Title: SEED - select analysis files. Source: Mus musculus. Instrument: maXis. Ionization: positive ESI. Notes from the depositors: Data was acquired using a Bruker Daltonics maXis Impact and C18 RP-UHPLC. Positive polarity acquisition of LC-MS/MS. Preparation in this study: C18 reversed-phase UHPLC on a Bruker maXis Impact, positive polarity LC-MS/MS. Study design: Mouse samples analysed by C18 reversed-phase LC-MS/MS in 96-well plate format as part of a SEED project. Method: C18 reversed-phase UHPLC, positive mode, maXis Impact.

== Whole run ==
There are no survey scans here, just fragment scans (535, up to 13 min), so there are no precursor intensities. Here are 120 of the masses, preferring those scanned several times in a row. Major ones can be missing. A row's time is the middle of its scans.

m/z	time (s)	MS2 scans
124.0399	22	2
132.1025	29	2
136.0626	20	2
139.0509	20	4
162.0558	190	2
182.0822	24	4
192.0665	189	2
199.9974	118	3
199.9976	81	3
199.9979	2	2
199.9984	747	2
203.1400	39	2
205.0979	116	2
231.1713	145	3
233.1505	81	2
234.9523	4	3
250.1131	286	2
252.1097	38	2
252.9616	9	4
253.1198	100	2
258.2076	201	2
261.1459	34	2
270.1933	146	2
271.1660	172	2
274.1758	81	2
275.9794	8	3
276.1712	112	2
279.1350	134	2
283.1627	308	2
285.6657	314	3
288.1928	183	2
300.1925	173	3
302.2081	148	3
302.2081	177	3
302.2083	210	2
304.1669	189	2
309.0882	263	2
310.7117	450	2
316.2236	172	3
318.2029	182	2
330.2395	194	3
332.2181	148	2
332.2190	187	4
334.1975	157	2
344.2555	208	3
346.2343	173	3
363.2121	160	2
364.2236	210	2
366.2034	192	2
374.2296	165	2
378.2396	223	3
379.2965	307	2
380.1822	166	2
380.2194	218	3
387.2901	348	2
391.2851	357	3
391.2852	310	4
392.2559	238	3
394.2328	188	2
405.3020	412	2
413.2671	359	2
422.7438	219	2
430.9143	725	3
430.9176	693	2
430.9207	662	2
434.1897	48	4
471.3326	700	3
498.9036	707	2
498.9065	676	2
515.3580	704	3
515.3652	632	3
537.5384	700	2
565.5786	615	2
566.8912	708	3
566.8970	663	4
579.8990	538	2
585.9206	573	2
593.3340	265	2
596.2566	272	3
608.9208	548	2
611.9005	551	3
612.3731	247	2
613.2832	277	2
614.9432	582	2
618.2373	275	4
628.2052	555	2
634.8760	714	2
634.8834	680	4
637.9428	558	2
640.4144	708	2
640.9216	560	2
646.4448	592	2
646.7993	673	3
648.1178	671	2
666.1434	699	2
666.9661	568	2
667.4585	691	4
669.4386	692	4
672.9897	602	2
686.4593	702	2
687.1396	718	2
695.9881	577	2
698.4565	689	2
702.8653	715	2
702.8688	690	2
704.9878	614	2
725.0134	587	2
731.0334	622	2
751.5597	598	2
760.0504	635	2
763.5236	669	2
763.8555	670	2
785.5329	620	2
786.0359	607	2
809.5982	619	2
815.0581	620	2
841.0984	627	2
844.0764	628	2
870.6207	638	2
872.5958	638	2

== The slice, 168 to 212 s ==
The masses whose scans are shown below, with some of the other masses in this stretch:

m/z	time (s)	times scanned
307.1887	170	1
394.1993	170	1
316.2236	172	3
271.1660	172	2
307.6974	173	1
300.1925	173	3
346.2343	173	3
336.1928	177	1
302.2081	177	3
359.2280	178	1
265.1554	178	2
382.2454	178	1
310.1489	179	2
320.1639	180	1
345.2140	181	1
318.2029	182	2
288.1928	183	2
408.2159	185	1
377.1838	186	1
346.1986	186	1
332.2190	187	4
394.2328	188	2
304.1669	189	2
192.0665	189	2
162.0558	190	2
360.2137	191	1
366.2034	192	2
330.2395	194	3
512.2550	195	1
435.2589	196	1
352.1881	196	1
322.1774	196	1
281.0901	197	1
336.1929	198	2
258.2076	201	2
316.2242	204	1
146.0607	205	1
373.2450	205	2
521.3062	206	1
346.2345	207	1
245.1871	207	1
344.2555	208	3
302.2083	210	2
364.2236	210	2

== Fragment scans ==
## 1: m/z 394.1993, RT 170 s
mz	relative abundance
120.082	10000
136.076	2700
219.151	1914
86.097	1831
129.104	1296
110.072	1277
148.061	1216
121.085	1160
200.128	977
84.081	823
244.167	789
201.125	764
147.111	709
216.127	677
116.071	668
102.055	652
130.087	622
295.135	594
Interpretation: Likely formula C19H27N3O6 ([M+H]+, ion C19H28N3O6+). Estimated probability 0.80.
Candidates for C19H27N3O6 [M+H]+, with the chance of each:
- Phe-Val-Glu, CC(C)C(NC(=O)C(N)Cc1ccccc1)C(=O)NC(CCC(=O)O)C(=O)O, p=16%
- Phe-Asp-Ile, CCC(C)C(NC(=O)C(CC(=O)O)NC(=O)C(N)Cc1ccccc1)C(=O)O, p=9%
- Leu-Phe-Asp, CC(C)CC(N)C(=O)NC(Cc1ccccc1)C(=O)NC(CC(=O)O)C(=O)O, p=6%
- Asp-Leu-Phe, CC(C)CC(NC(=O)C(N)CC(=O)O)C(=O)NC(Cc1ccccc1)C(=O)O, p=5%
- Phe-Ile-Asp, CCC(C)C(NC(=O)C(N)Cc1ccccc1)C(=O)NC(CC(=O)O)C(=O)O, p=5%
- not listed, p=59%

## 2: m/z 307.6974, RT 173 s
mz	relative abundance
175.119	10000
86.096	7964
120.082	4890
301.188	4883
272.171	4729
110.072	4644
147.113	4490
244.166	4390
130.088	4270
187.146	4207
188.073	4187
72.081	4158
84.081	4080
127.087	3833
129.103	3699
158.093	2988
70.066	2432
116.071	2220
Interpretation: Low-mass fragments fit 86.096 C5H12N+, 84.081 C5H10N+, 72.081 C4H10N+, 70.066 C4H8N+. Often a marker: 86.096 (leucine or isoleucine immonium), 84.081 (lysine or pipecolate immonium), 70.066 (proline immonium); isomers are possible. No formula scored well. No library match.

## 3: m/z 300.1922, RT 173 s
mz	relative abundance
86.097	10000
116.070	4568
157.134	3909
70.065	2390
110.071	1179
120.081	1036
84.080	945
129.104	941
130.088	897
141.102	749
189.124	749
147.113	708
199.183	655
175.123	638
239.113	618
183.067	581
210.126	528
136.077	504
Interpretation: Peaks explained: 157.134 C8H17N2O+, 116.070 C5H10NO2+, 86.097 C5H12N+. Likely formula C14H25N3O4 ([M+H]+, ion C14H26N3O4+). Estimated probability 0.96.

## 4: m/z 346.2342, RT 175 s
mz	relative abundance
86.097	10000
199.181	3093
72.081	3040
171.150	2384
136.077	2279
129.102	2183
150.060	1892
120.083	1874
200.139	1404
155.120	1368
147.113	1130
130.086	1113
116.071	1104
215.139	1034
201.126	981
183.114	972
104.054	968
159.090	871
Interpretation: Likely formula C16H31N3O5 ([M+H]+, ion C16H32N3O5+). Estimated probability 0.75.

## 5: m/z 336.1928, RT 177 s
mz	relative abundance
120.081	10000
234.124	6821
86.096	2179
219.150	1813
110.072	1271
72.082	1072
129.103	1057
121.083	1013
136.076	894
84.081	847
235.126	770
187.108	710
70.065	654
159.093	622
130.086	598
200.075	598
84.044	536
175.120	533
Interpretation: Assigned ions: 234.124 C12H16N3O2+, 219.150 C13H19N2O+, 120.081 C8H10N+, 110.072 C5H8N3+, 86.096 C5H12N+, 72.082 C4H10N+. [M+H]+ of C17H25N3O4; a weak lead is Phe-Ala-Val, CC(NC(=O)C(N)Cc1ccccc1)C(=O)NC(C(=O)O)C(C)C or something close to it. Estimated probability 0.51.
Candidates for C17H25N3O4 [M+H]+, with the chance of each:
- Phe-Ala-Val, CC(NC(=O)C(N)Cc1ccccc1)C(=O)NC(C(=O)O)C(C)C, p=8%
- CC(=O)NC(Cc1ccccc1)C(=O)NC(CCCCN)C(=O)O, p=3%
- not listed, p=89%

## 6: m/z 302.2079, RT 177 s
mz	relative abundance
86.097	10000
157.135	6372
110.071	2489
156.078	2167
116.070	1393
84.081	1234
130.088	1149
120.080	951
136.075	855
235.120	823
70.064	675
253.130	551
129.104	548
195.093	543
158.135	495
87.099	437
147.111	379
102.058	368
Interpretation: Assigned ions: 157.135 C8H17N2O+, 110.071 C5H8N3+, 86.097 C5H12N+. Likely formula C14H27N3O4 ([M+H]+, ion C14H28N3O4+). Estimated probability 0.96.
Candidates for C14H27N3O4 [M+H]+, with the chance of each:
- Ala-Leu-Val, CC(C)CC(NC(=O)C(C)N)C(=O)NC(C(=O)O)C(C)C, p=12%
- Ala-Ile-Val, CCC(C)C(NC(=O)C(C)N)C(=O)NC(C(=O)O)C(C)C, p=11%
- Leu-Ala-Val, CC(C)CC(N)C(=O)NC(C)C(=O)NC(C(=O)O)C(C)C, p=3%
- not listed, p=74%

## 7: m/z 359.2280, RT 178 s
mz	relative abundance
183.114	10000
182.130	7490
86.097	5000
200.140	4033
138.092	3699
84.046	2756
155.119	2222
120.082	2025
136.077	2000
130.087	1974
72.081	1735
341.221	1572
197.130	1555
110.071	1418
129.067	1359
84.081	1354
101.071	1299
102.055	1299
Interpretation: [M+H]+ of C16H30N4O5; a weak lead is Gln-Val-Leu, CC(C)CC(NC(=O)C(NC(=O)C(N)CCC(N)=O)C(C)C)C(=O)O or something close to it. Estimated probability 0.51.
Candidates for C16H30N4O5 [M+H]+, with the chance of each:
- Gln-Val-Leu, CC(C)CC(NC(=O)C(NC(=O)C(N)CCC(N)=O)C(C)C)C(=O)O, p=28%
- Gln-Val-Ile, CCC(C)C(NC(=O)C(NC(=O)C(N)CCC(N)=O)C(C)C)C(=O)O, p=8%
- not listed, p=64%

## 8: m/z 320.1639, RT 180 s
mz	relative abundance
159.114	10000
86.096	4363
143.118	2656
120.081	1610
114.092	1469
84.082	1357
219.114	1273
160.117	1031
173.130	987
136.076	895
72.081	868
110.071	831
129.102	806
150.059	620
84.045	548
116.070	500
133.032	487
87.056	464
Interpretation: Likely formula C13H25N3O4S ([M+H]+, ion C13H26N3O4S+). Estimated probability 0.94.

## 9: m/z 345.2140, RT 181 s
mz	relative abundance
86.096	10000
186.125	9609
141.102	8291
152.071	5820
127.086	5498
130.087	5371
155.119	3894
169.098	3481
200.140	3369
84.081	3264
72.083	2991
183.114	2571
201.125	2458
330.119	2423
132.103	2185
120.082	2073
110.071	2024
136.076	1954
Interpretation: Fragments: 186.125 C8H16N3O2+, 152.071 C8H10NO2+, 141.102 C7H13N2O+, 130.087 C6H12NO2+, 127.086 C6H11N2O+, 86.096 C5H12N+. Likely formula C15H28N4O5 ([M+H]+, ion C15H29N4O5+). Estimated probability 0.95.
Candidates for C15H28N4O5 [M+H]+, with the chance of each:
- Asn-Val-Leu, CC(C)CC(NC(=O)C(NC(=O)C(N)CC(N)=O)C(C)C)C(=O)O, p=19%
- Asn-Val-Ile, CCC(C)C(NC(=O)C(NC(=O)C(N)CC(N)=O)C(C)C)C(=O)O, p=5%
- not listed, p=76%

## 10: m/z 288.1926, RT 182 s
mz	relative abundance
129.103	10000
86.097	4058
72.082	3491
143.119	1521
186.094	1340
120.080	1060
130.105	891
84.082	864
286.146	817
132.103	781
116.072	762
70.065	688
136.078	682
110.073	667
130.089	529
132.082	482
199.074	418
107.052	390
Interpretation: Likely formula C13H25N3O4 ([M+H]+, ion C13H26N3O4+). Estimated probability 0.94.
Candidates for C13H25N3O4 [M+H]+, with the chance of each:
- Gly-Ile-Val, CCC(C)C(NC(=O)CN)C(=O)NC(C(=O)O)C(C)C, p=7%
- Gly-Val-Ile, CCC(C)C(NC(=O)C(NC(=O)CN)C(C)C)C(=O)O, p=6%
- not listed, p=87%

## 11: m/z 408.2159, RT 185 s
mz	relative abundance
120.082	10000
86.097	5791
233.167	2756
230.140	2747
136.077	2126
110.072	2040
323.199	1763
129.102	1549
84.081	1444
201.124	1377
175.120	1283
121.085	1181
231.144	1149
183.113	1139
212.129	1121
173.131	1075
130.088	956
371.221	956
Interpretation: Likely formula C20H29N3O6 ([M+H]+, ion C20H30N3O6+). Estimated probability 0.97.
Candidates for C20H29N3O6 [M+H]+, with the chance of each:
- Leu-Phe-Glu, CC(C)CC(N)C(=O)NC(Cc1ccccc1)C(=O)NC(CCC(=O)O)C(=O)O, p=7%
- Phe-Leu-Glu, CC(C)CC(NC(=O)C(N)Cc1ccccc1)C(=O)NC(CCC(=O)O)C(=O)O, p=7%
- not listed, p=86%

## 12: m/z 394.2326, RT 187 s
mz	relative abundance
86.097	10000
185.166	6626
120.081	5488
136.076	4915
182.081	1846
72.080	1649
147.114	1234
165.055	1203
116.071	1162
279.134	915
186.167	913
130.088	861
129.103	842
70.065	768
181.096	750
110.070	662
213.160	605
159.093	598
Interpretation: Fragment formulas: 185.166 C10H21N2O+, 182.081 C9H12NO3+, 136.076 C8H10NO+, 120.081 C8H10N+, 86.097 C5H12N+, 72.080 C4H10N+. [M+H]+ of C20H31N3O5; a weak lead is Leu-Val-Tyr, CC(C)CC(N)C(=O)NC(C(=O)NC(Cc1ccc(O)cc1)C(=O)O)C(C)C or something close to it. Estimated probability 0.51.

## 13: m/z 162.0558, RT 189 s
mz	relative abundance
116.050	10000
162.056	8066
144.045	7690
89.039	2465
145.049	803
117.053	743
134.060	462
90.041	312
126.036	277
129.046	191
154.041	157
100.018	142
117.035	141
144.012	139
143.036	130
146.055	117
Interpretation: Likely formula C9H7NO2 ([M+H]+, ion C9H8NO2+). Estimated probability 0.97.
Candidates for C9H7NO2 [M+H]+, with the chance of each:
- 2,4-Quinolinediol, Oc1cc(O)c2ccccc2n1, p=21%
- 2,8-Quinolinediol, O=c1ccc2cccc(O)c2[nH]1, p=6%
- quinoline-2,6-diol, Oc1ccc2nc(O)ccc2c1, p=4%
- 7-hydroxy-1H-quinolin-2-one, O=c1ccc2ccc(O)cc2[nH]1, p=4%
- not listed, p=65%

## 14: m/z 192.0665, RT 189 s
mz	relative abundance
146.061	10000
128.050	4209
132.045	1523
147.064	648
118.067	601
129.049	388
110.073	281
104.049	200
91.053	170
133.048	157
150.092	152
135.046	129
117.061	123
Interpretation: Losses: CH2O2 (formic acid (or H2O + CO)) to 146.061, C2H4O2 (acetic acid) to 132.045. Characteristic ions: 91.053 benzyl/tropylium. [M+H]+ of (2-oxo-2,3-dihydro-1H-indol-3-yl)acetic acid (C10H9NO3); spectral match. C(=O)(O)CC1C(O)=Nc2ccccc21 Ambiguous: 2-oxo-1,2,3,4-tetrahydroquinoline-4-carboxylic acid (O=C1CC(C(=O)O)c2ccccc2N1) fits too.

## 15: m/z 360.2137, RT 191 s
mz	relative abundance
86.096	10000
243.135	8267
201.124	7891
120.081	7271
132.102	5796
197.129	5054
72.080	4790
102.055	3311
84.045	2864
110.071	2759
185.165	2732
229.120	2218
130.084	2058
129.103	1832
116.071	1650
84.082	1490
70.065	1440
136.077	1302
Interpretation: Likely formula C16H29N3O6 ([M+H]+, ion C16H30N3O6+). Estimated probability 0.92.

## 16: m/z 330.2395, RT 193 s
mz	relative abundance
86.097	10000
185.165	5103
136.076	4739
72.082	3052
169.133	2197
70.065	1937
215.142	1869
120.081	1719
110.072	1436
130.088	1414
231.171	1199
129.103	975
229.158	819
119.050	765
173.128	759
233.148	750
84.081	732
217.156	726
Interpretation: Fragment formulas: 185.165 C10H21N2O+, 136.076 C8H10NO+, 86.097 C5H12N+, 72.082 C4H10N+. Likely formula C16H31N3O4 ([M+H]+, ion C16H32N3O4+). Estimated probability 0.96.

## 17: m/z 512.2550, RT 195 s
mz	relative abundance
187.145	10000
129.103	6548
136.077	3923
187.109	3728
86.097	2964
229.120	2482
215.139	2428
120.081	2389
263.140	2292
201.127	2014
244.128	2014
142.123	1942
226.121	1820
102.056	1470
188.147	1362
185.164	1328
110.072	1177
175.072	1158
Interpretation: Low-mass fragments fit 136.077 C8H10NO+, 120.081 C8H10N+, 102.056 C4H8NO2+, 86.097 C5H12N+. Often a marker: 136.077 (tyrosine immonium), 120.081 (phenylalanine immonium), 86.097 (leucine or isoleucine immonium); isomers are possible. No formula scored well. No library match.

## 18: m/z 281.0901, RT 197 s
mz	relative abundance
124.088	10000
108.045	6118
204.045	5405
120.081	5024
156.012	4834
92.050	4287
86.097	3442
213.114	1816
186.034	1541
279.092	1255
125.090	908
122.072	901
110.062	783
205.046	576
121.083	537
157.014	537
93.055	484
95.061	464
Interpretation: Low-mass fragments fit 120.081 C8H10N+, 92.050 C6H6N+, 86.097 C5H12N+. Often a marker: 120.081 (phenylalanine immonium), 86.097 (leucine or isoleucine immonium); isomers are possible. No formula scored well. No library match.

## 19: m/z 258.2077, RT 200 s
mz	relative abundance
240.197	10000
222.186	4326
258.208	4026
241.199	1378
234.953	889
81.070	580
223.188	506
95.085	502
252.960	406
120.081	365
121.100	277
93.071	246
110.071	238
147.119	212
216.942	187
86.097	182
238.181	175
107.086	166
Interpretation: Likely formula C14H27NO3 ([M+H]+, ion C14H28NO3+). Estimated probability 0.92.
Candidates for C14H27NO3 [M+H]+, with the chance of each:
- CC1NC(CCCCCCCC(=O)O)CCC1O, p=21%
- not listed, p=79%

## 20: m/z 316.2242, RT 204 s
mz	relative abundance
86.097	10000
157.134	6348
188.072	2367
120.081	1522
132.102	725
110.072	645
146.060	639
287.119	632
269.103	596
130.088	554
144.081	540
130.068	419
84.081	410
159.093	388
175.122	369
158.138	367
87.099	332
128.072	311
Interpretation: Fragment formulas: 157.134 C8H17N2O+, 146.060 C9H8NO+, 132.102 C6H14NO2+, 120.081 C8H10N+, 110.072 C5H8N3+, 86.097 C5H12N+. Likely formula C15H29N3O4 ([M+H]+, ion C15H30N3O4+). Estimated probability 0.94.
Candidates for C15H29N3O4 [M+H]+, with the chance of each:
- Leu-Ala-Leu, CC(C)CC(N)C(=O)NC(C)C(=O)NC(CC(C)C)C(=O)O, p=13%
- Leu-Ala-Ile, CCC(C)C(NC(=O)C(C)NC(=O)C(N)CC(C)C)C(=O)O, p=4%
- Ile-Ala-Leu, CCC(C)C(N)C(=O)NC(C)C(=O)NC(CC(C)C)C(=O)O, p=4%
- Ile-Ala-Ile, CCC(C)C(N)C(=O)NC(C)C(=O)NC(C(=O)O)C(C)CC, p=3%
- not listed, p=76%

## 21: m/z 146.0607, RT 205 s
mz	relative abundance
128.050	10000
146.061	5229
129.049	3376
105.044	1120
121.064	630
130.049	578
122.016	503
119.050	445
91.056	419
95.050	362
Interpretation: The ion is C9H8NO+. May be an in-source fragment. Estimated probability 0.94.

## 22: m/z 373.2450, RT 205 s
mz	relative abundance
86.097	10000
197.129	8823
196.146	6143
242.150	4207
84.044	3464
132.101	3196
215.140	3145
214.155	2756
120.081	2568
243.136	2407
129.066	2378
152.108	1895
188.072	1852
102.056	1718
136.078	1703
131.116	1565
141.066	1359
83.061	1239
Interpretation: Fragments: 242.150 C11H20N3O3+, 197.129 C10H17N2O2+, 196.146 C10H18N3O+, 86.097 C5H12N+. Likely formula C17H32N4O5 ([M+H]+, ion C17H33N4O5+). Estimated probability 0.96.

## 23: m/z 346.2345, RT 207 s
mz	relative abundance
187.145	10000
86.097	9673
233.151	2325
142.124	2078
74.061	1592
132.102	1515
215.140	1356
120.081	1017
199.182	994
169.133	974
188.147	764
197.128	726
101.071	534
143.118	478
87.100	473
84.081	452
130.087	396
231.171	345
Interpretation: Assigned product ions: 233.151 C10H21N2O4+, 187.145 C9H19N2O2+, 86.097 C5H12N+. [M+H]+ of C16H31N3O5; a weak lead is Thr-Leu-Ile, CCC(C)C(NC(=O)C(CC(C)C)NC(=O)C(N)C(C)O)C(=O)O or something close to it. Estimated probability 0.52.

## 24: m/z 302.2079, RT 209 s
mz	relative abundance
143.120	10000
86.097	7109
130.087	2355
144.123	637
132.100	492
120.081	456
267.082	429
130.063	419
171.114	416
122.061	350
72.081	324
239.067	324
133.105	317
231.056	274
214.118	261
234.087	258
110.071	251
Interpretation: Likely formula C14H27N3O4 ([M+H]+, ion C14H28N3O4+). Estimated probability 0.95.
Candidates for C14H27N3O4 [M+H]+, with the chance of each:
- Gly-Ile-Ile, CCC(C)C(NC(=O)C(NC(=O)CN)C(C)CC)C(=O)O, p=17%
- Gly-Leu-Ile, CCC(C)C(NC(=O)C(CC(C)C)NC(=O)CN)C(=O)O, p=5%
- Gly-Ile-Leu, CCC(C)C(NC(=O)CN)C(=O)NC(CC(C)C)C(=O)O, p=4%
- not listed, p=74%

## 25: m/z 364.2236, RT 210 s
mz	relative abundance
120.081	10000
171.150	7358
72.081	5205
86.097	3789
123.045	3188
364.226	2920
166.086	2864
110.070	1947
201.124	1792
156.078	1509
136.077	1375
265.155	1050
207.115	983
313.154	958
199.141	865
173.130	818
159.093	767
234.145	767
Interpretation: Likely formula C19H29N3O4 ([M+H]+, ion C19H30N3O4+). Estimated probability 0.97.
Candidates for C19H29N3O4 [M+H]+, with the chance of each:
- Val-Val-Phe, CC(C)C(N)C(=O)NC(C(=O)NC(Cc1ccccc1)C(=O)O)C(C)C, p=29%
- not listed, p=71%

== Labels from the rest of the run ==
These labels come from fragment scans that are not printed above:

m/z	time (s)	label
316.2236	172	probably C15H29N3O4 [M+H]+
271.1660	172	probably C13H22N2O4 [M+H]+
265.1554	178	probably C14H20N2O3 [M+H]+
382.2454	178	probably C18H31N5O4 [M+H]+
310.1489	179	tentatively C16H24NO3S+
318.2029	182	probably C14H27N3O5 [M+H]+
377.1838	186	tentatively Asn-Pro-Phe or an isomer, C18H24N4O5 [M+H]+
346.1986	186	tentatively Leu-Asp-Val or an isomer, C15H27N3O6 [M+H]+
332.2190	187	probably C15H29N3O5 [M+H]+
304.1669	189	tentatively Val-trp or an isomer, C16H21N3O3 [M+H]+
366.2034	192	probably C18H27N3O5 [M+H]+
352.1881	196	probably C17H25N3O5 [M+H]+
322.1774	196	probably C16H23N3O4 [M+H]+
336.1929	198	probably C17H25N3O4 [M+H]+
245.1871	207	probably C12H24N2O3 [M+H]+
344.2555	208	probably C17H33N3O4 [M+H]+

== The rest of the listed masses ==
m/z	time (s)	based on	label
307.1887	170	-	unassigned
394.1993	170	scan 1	probably C19H27N3O6 [M+H]+
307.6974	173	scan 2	unassigned
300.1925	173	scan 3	probably C14H25N3O4 [M+H]+
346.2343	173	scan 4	probably C16H31N3O5 [M+H]+
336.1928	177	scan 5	tentatively Phe-Ala-Val or an isomer, C17H25N3O4 [M+H]+
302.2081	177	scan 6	probably C14H27N3O4 [M+H]+
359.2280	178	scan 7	tentatively Gln-Val-Leu or an isomer, C16H30N4O5 [M+H]+
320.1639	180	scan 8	probably C13H25N3O4S [M+H]+
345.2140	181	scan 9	probably C15H28N4O5 [M+H]+
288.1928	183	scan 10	probably C13H25N3O4 [M+H]+
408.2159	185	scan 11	probably C20H29N3O6 [M+H]+
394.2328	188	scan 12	tentatively Leu-Val-Tyr or an isomer, C20H31N3O5 [M+H]+
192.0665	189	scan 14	putatively (2-oxo-2,3-dihydro-1H-indol-3-yl)acetic acid or an isomer, C10H9NO3 [M+H]+
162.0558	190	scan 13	probably C9H7NO2 [M+H]+
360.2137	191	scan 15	probably C16H29N3O6 [M+H]+
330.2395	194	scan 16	probably C16H31N3O4 [M+H]+
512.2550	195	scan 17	unassigned
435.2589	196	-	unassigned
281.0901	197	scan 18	unassigned
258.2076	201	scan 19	probably C14H27NO3 [M+H]+
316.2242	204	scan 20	probably C15H29N3O4 [M+H]+
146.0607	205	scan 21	probably C9H8NO+
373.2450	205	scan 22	probably C17H32N4O5 [M+H]+
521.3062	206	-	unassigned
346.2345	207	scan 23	tentatively Thr-Leu-Ile or an isomer, C16H31N3O5 [M+H]+
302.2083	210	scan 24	probably C14H27N3O4 [M+H]+
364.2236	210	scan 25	probably C19H29N3O4 [M+H]+